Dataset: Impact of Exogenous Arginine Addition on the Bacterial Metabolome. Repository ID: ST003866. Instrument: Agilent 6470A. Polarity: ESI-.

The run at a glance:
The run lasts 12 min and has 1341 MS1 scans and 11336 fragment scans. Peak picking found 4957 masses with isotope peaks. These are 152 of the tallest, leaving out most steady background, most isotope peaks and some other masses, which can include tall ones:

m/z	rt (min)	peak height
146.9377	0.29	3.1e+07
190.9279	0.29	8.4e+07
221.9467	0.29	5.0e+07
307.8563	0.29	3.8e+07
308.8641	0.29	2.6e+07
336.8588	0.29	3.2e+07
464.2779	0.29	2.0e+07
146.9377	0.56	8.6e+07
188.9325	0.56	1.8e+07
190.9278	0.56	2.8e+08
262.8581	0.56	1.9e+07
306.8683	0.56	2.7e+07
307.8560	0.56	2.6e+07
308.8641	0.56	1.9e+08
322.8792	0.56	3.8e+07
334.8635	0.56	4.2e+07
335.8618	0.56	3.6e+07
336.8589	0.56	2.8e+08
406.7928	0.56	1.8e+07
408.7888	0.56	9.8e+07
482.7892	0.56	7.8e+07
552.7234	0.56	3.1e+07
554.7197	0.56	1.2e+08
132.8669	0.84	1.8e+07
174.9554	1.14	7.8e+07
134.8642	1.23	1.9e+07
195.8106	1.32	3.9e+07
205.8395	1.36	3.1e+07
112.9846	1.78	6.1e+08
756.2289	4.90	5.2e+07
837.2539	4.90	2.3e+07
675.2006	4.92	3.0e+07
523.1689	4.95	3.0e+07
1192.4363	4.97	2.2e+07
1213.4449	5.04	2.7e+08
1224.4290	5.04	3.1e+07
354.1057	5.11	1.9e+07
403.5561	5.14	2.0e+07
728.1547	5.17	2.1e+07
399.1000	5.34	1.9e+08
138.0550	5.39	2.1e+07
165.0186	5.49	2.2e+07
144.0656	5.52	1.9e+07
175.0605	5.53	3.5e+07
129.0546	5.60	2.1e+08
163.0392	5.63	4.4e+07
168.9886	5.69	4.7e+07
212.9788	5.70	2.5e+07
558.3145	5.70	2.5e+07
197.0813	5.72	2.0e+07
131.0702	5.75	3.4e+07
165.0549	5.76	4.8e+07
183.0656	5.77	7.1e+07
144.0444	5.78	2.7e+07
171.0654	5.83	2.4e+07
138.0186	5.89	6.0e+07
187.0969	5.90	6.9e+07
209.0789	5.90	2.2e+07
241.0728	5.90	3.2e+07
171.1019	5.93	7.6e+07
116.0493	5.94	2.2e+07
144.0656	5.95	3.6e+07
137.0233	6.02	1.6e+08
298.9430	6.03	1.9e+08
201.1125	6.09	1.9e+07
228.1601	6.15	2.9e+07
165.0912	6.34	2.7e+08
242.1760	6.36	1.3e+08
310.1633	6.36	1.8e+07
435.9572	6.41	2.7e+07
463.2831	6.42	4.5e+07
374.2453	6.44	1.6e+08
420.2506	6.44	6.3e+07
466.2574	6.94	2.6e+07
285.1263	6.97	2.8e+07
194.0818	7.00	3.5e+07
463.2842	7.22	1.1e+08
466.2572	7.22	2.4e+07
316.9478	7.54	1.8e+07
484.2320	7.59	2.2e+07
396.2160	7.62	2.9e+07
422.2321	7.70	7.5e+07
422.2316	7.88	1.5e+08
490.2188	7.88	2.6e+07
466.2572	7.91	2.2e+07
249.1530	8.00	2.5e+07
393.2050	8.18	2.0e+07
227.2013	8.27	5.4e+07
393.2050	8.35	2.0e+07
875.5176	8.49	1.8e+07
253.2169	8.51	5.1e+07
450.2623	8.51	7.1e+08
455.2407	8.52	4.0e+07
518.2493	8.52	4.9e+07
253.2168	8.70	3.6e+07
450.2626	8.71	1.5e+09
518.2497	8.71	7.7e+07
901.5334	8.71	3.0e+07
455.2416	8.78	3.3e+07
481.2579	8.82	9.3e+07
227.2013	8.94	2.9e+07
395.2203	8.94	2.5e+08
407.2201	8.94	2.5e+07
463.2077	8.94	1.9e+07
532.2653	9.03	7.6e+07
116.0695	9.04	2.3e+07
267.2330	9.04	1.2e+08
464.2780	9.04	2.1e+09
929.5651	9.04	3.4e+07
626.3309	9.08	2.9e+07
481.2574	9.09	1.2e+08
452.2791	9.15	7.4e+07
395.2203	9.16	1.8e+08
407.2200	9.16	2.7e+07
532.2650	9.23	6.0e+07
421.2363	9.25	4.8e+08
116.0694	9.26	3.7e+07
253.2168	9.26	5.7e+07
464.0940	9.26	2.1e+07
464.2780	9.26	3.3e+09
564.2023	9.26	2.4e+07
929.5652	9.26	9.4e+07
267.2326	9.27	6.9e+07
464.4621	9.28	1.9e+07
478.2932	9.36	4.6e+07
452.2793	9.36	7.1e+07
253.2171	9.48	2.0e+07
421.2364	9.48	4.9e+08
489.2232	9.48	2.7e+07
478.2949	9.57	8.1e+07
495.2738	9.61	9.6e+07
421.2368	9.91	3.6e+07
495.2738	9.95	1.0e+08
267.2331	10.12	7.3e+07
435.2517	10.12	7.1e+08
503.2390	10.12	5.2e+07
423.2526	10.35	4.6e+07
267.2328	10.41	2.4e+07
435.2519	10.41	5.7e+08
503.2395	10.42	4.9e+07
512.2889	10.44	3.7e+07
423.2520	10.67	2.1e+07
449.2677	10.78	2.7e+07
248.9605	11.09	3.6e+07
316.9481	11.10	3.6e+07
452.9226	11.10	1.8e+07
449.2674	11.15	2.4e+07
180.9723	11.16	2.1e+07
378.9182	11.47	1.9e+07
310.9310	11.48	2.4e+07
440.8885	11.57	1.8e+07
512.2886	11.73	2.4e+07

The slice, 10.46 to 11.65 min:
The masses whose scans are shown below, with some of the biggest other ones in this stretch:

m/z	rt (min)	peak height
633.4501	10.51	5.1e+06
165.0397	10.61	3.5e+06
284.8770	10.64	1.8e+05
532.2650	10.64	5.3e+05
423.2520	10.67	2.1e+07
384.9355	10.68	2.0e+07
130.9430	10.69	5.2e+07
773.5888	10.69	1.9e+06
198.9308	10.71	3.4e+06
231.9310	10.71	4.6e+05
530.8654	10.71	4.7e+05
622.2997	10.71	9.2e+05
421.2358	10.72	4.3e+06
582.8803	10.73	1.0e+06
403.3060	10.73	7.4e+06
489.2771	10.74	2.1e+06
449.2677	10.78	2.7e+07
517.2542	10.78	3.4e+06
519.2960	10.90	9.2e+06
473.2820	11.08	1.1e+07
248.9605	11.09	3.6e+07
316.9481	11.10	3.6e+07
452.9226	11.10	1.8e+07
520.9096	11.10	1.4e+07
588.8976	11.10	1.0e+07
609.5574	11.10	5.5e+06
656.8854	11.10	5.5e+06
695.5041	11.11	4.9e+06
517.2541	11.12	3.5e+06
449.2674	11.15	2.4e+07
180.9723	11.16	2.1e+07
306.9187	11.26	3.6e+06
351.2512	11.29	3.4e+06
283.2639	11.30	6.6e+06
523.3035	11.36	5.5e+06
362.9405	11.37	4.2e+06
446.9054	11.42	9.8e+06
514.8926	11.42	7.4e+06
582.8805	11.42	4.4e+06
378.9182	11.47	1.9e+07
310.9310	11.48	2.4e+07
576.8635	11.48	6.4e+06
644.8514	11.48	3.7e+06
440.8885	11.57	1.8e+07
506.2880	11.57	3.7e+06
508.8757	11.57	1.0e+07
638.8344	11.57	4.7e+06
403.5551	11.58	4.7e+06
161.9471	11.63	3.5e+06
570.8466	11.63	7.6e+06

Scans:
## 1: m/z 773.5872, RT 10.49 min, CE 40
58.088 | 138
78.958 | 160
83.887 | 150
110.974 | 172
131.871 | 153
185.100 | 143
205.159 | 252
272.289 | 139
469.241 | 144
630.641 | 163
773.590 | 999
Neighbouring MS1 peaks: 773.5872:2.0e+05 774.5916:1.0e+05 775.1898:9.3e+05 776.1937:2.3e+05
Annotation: Tentative composition C54H77O3-. This scan alone may not settle the call. Much of the strong signal is not assigned to this ion.

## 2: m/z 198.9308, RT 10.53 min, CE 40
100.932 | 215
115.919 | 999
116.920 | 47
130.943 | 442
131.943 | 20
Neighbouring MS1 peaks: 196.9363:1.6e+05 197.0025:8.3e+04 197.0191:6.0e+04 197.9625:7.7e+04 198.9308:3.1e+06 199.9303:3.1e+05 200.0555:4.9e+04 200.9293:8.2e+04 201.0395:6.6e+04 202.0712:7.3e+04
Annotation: Likely inorganic or metal-containing ion.

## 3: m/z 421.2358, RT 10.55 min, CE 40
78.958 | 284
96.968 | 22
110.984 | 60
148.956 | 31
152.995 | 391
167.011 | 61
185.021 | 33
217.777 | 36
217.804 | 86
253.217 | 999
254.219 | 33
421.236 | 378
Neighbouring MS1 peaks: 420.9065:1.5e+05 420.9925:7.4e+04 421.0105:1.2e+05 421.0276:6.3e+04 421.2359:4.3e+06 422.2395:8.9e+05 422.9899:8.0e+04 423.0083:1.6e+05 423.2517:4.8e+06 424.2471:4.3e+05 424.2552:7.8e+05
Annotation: C20H38O7P-; most likely C20H39O7P as [M-H]-. No structure assigned.
Peak assignments:
m/z 78.958 O3P-
m/z 110.984 CH4O4P-
m/z 152.995 C3H6O5P-
m/z 167.011 C4H8O5P-
m/z 253.217 C16H29O2-
m/z 421.236 precursor
Ranked candidates for C20H39O7P [M-H]-:
0.17 CCCCCCC=CCCCCCCCC(=O)OCC(O)COP(=O)(O)OC (in silico)
0.04 CCCCCCC=CCCCCCCCC(=O)OC(CO)COP(=O)(O)OC (in silico)
0.79 not listed

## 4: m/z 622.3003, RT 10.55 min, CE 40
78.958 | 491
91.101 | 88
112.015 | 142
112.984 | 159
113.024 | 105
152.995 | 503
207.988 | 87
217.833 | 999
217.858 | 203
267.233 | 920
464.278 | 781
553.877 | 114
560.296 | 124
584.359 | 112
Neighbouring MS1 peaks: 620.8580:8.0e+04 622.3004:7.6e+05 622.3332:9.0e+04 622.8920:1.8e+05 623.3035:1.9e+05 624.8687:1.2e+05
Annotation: Ion formula C28H49NO12P-; adduct and structure open. Class: Glycerophospholipids. This scan alone may not settle the call.
Peak assignments:
m/z 78.958 O3P-
m/z 112.015 CH7NO3P-
m/z 113.024 C5H5O3-
m/z 152.995 C3H6O5P-
m/z 267.233 C17H31O2-
m/z 464.278 C22H43NO7P-
m/z 560.296 C27H47NO9P- loss of CH2O3

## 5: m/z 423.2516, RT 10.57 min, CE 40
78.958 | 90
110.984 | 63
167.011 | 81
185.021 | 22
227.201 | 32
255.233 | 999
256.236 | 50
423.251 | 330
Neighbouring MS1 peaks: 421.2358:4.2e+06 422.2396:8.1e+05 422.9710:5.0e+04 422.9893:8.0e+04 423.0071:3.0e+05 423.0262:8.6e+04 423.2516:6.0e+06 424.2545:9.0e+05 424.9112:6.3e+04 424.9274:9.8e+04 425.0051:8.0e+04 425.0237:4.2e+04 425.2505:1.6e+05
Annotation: Ion formula C20H40O7P-; adduct and structure open. Class: Glycerophospholipids.
Peak assignments:
m/z 78.958 O3P-
m/z 110.984 CH4O4P-
m/z 167.011 C4H8O5P-
m/z 255.233 C16H31O2-
m/z 423.251 precursor

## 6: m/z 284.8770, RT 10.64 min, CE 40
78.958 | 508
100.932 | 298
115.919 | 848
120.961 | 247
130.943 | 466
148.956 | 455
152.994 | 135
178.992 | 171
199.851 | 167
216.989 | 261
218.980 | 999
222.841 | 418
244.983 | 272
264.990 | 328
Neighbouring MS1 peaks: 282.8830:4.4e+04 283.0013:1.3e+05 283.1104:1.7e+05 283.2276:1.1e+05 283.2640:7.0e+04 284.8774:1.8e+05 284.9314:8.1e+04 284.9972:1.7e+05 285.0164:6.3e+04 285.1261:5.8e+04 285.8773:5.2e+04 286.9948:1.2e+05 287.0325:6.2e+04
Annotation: Likely inorganic or metal-containing ion. The spectrum may be mixed.

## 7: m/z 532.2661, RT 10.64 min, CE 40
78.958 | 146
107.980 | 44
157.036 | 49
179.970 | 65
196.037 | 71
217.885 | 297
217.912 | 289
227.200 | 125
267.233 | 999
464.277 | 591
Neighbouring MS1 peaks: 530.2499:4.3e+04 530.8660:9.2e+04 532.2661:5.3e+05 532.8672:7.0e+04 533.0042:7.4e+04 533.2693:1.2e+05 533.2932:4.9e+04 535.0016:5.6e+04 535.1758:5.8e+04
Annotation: A weak lead: LPE 17:1, C22H44NO7P, [M-H+HCOONa]-. Another ion of the same compound would help confirm this.
Peak assignments:
m/z 78.958 O3P-
m/z 179.970 C3H3NO6P-
m/z 227.200 C14H27O2-
m/z 267.233 C17H31O2-

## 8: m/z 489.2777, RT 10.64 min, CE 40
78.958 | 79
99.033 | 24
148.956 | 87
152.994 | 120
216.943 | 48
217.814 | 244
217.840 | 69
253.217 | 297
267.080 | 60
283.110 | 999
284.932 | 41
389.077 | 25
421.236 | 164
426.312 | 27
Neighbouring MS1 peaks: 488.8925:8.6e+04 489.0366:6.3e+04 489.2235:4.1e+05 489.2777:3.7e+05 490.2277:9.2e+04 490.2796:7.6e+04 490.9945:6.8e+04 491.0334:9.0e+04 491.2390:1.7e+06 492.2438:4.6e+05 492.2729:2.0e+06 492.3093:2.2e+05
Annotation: Tentative composition C28H42O5P-. The spectrum may be mixed.
Peak assignments:
m/z 78.958 O3P-
m/z 152.994 C3H6O5P-
m/z 253.217 C16H29O2-
m/z 283.110 C14H20O4P-

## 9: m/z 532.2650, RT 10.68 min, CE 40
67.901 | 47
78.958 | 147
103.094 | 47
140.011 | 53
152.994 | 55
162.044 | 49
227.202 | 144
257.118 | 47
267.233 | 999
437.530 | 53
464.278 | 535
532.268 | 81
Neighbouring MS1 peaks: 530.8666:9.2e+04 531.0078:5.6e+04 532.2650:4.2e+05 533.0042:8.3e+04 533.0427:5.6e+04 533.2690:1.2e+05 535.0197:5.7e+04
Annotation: Ranked ion formulas (unconfirmed): C25H43NO9P-, score 0.58. Top candidate: [M-H]- of C25H44NO9P. If C25H43NO9P-: assigned product ions: 267.233 C17H31O2-, 257.118 C16H17O3-, 227.202 C14H27O2-, 152.994 C3H6O5P-, 140.011 C2H7NO4P-, 78.958 O3P-.

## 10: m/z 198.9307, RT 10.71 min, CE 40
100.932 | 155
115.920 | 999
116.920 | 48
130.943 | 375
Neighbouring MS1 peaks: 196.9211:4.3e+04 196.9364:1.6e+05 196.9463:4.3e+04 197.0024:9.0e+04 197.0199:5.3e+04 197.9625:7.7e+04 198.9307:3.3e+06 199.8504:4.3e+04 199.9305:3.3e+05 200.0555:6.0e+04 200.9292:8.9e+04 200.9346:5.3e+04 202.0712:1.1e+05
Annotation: Likely inorganic or metal-containing ion.

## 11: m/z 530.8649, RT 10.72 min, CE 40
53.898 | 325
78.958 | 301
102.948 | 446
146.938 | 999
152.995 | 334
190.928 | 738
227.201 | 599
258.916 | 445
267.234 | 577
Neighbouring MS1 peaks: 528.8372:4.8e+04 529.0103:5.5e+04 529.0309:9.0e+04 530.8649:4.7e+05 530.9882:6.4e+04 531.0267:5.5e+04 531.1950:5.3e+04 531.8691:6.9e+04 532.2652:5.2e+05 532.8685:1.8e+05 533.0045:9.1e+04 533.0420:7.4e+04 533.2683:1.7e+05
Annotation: Likely inorganic or metal-containing ion.

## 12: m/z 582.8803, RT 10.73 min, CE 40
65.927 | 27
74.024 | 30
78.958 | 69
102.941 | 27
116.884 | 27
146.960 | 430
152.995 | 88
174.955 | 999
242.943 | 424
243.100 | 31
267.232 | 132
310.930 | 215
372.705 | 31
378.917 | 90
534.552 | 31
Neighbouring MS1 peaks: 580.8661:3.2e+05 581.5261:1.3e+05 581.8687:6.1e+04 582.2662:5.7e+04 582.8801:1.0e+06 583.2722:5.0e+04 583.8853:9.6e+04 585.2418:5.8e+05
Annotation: Likely inorganic or metal-containing ion.

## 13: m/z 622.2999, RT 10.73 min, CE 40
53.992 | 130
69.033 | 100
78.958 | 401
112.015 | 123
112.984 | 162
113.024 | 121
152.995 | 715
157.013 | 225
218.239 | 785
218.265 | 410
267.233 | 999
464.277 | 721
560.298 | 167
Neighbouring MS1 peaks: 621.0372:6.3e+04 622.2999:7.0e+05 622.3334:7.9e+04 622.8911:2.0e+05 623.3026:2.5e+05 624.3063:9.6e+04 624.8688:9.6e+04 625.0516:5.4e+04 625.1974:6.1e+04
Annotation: Ion formula C28H49NO12P-; adduct and structure open. This scan alone may not settle the call.
Peak assignments:
m/z 69.033 C4H5O-
m/z 78.958 O3P-
m/z 112.015 CH7NO3P-
m/z 113.024 C5H5O3-
m/z 152.995 C3H6O5P-
m/z 157.013 C6H5O5-
m/z 267.233 C17H31O2-
m/z 464.277 C22H43NO7P-
m/z 560.298 C27H47NO9P- loss of CH2O3

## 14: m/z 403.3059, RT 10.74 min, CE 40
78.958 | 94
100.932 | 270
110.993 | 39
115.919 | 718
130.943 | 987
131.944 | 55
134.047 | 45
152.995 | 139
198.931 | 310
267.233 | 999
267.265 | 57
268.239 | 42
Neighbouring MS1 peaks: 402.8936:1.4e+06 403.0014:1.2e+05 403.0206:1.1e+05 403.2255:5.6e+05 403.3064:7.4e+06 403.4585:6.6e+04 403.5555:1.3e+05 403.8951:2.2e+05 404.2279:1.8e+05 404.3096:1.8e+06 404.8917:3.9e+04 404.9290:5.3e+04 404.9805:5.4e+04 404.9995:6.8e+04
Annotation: A weak lead: MG 18:0, C21H42O4, [M+HCOO]-. Much of the strong signal is not assigned to this ion.

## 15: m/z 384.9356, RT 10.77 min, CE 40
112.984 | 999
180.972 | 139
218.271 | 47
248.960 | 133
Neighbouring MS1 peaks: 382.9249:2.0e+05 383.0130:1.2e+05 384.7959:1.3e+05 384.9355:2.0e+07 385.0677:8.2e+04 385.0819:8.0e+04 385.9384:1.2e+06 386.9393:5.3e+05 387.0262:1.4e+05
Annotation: Likely salt cluster ion: C6O6F9Na2-.

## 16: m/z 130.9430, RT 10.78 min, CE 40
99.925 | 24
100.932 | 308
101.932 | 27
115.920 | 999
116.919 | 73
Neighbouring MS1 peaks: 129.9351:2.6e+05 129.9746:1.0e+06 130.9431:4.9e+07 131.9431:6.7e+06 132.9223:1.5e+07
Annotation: Likely inorganic or metal-containing ion.

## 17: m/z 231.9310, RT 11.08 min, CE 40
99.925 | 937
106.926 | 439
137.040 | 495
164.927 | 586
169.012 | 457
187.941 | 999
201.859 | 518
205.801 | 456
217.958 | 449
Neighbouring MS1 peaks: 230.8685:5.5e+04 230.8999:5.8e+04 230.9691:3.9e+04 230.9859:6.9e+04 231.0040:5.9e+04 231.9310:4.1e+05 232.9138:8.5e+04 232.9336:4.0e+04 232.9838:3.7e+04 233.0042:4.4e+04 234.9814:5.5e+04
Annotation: Likely inorganic or metal-containing ion.

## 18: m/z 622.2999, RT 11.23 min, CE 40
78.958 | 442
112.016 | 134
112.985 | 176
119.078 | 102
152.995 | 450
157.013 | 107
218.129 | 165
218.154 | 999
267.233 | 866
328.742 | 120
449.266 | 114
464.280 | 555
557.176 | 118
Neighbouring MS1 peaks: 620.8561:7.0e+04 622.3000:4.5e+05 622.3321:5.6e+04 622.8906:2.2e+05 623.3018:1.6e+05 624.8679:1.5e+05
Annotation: Ion formula C28H49NO12P-; adduct and structure open. This scan alone may not settle the call.
Peak assignments:
m/z 78.958 O3P-
m/z 112.016 CH7NO3P-
m/z 152.995 C3H6O5P-
m/z 157.013 C6H5O5-
m/z 218.154 C14H20NO-
m/z 267.233 C17H31O2-
m/z 449.266 C22H42O7P-

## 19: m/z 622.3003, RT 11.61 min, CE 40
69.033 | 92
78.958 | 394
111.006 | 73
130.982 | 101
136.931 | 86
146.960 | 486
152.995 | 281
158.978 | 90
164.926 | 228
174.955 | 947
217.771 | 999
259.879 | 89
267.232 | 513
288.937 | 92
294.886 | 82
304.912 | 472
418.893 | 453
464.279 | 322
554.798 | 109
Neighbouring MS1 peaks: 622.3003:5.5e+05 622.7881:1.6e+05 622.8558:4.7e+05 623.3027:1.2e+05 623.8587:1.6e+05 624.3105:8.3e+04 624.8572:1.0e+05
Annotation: Tentative composition C28H49NO12P-. Another ion of the same compound would help confirm this. Much of the strong signal is not assigned to this ion. The spectrum may be mixed.

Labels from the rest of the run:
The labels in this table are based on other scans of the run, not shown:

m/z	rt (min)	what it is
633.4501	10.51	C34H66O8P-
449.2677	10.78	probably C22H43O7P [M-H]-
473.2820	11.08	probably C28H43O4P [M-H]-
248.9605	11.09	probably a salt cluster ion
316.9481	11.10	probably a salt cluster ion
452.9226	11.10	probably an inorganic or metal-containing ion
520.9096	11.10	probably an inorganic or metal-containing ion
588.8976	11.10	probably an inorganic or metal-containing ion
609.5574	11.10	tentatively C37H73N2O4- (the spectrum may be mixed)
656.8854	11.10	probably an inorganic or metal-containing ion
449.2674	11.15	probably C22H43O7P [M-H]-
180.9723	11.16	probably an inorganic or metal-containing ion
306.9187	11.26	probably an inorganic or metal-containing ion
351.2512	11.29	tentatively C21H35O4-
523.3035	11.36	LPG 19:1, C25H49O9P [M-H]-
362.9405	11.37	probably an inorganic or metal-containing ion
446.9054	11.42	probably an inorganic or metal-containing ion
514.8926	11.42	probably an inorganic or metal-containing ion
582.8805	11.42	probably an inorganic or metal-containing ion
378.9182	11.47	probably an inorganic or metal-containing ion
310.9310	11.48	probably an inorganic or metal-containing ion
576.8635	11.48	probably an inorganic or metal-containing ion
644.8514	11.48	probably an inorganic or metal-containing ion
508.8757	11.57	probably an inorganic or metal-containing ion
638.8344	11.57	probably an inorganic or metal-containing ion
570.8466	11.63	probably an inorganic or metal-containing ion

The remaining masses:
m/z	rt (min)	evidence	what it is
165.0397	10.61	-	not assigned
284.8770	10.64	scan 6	probably an inorganic or metal-containing ion
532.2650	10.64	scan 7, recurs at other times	tentatively LPE 17:1, C22H44NO7P [M-H+HCOONa]- (perhaps background, or a peak's tail)
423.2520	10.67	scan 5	C20H40O7P-
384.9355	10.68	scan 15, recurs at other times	probably a salt cluster ion (perhaps background, or a peak's tail)
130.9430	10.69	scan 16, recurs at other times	probably an inorganic or metal-containing ion (perhaps background, or a peak's tail)
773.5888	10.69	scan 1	tentatively C54H77O3- (the spectrum may be mixed)
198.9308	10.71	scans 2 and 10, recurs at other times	probably an inorganic or metal-containing ion (perhaps background, or a peak's tail)
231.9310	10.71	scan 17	probably an inorganic or metal-containing ion
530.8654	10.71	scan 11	probably an inorganic or metal-containing ion
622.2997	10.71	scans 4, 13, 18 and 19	probably C28H49NO12P-
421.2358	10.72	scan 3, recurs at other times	probably C20H39O7P [M-H]- (perhaps background, or a peak's tail)
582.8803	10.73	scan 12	probably an inorganic or metal-containing ion
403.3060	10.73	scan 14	tentatively MG 18:0, C21H42O4 [M+HCOO]- (the spectrum may be mixed)
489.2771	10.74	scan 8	tentatively C28H42O5P- (the spectrum may be mixed)
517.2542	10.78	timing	probably [M-H+HCOONa]- of the molecule that gives 449.2677 (C22H43O7P)
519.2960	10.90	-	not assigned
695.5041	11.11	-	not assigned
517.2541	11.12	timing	probably [M-H+HCOONa]- of the molecule that gives 449.2674 (C22H43O7P)
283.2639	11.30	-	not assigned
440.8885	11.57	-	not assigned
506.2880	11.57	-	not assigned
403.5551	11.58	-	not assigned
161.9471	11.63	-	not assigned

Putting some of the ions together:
- At 10.78 min, 2 masses probably come from one molecule, C22H43O7P: 449.2677 [M-H]- and 517.2542 [M-H+HCOONa]-.
- At 11.15 min, 2 masses probably come from one molecule, C22H43O7P: 449.2674 [M-H]- and 517.2541 [M-H+HCOONa]-.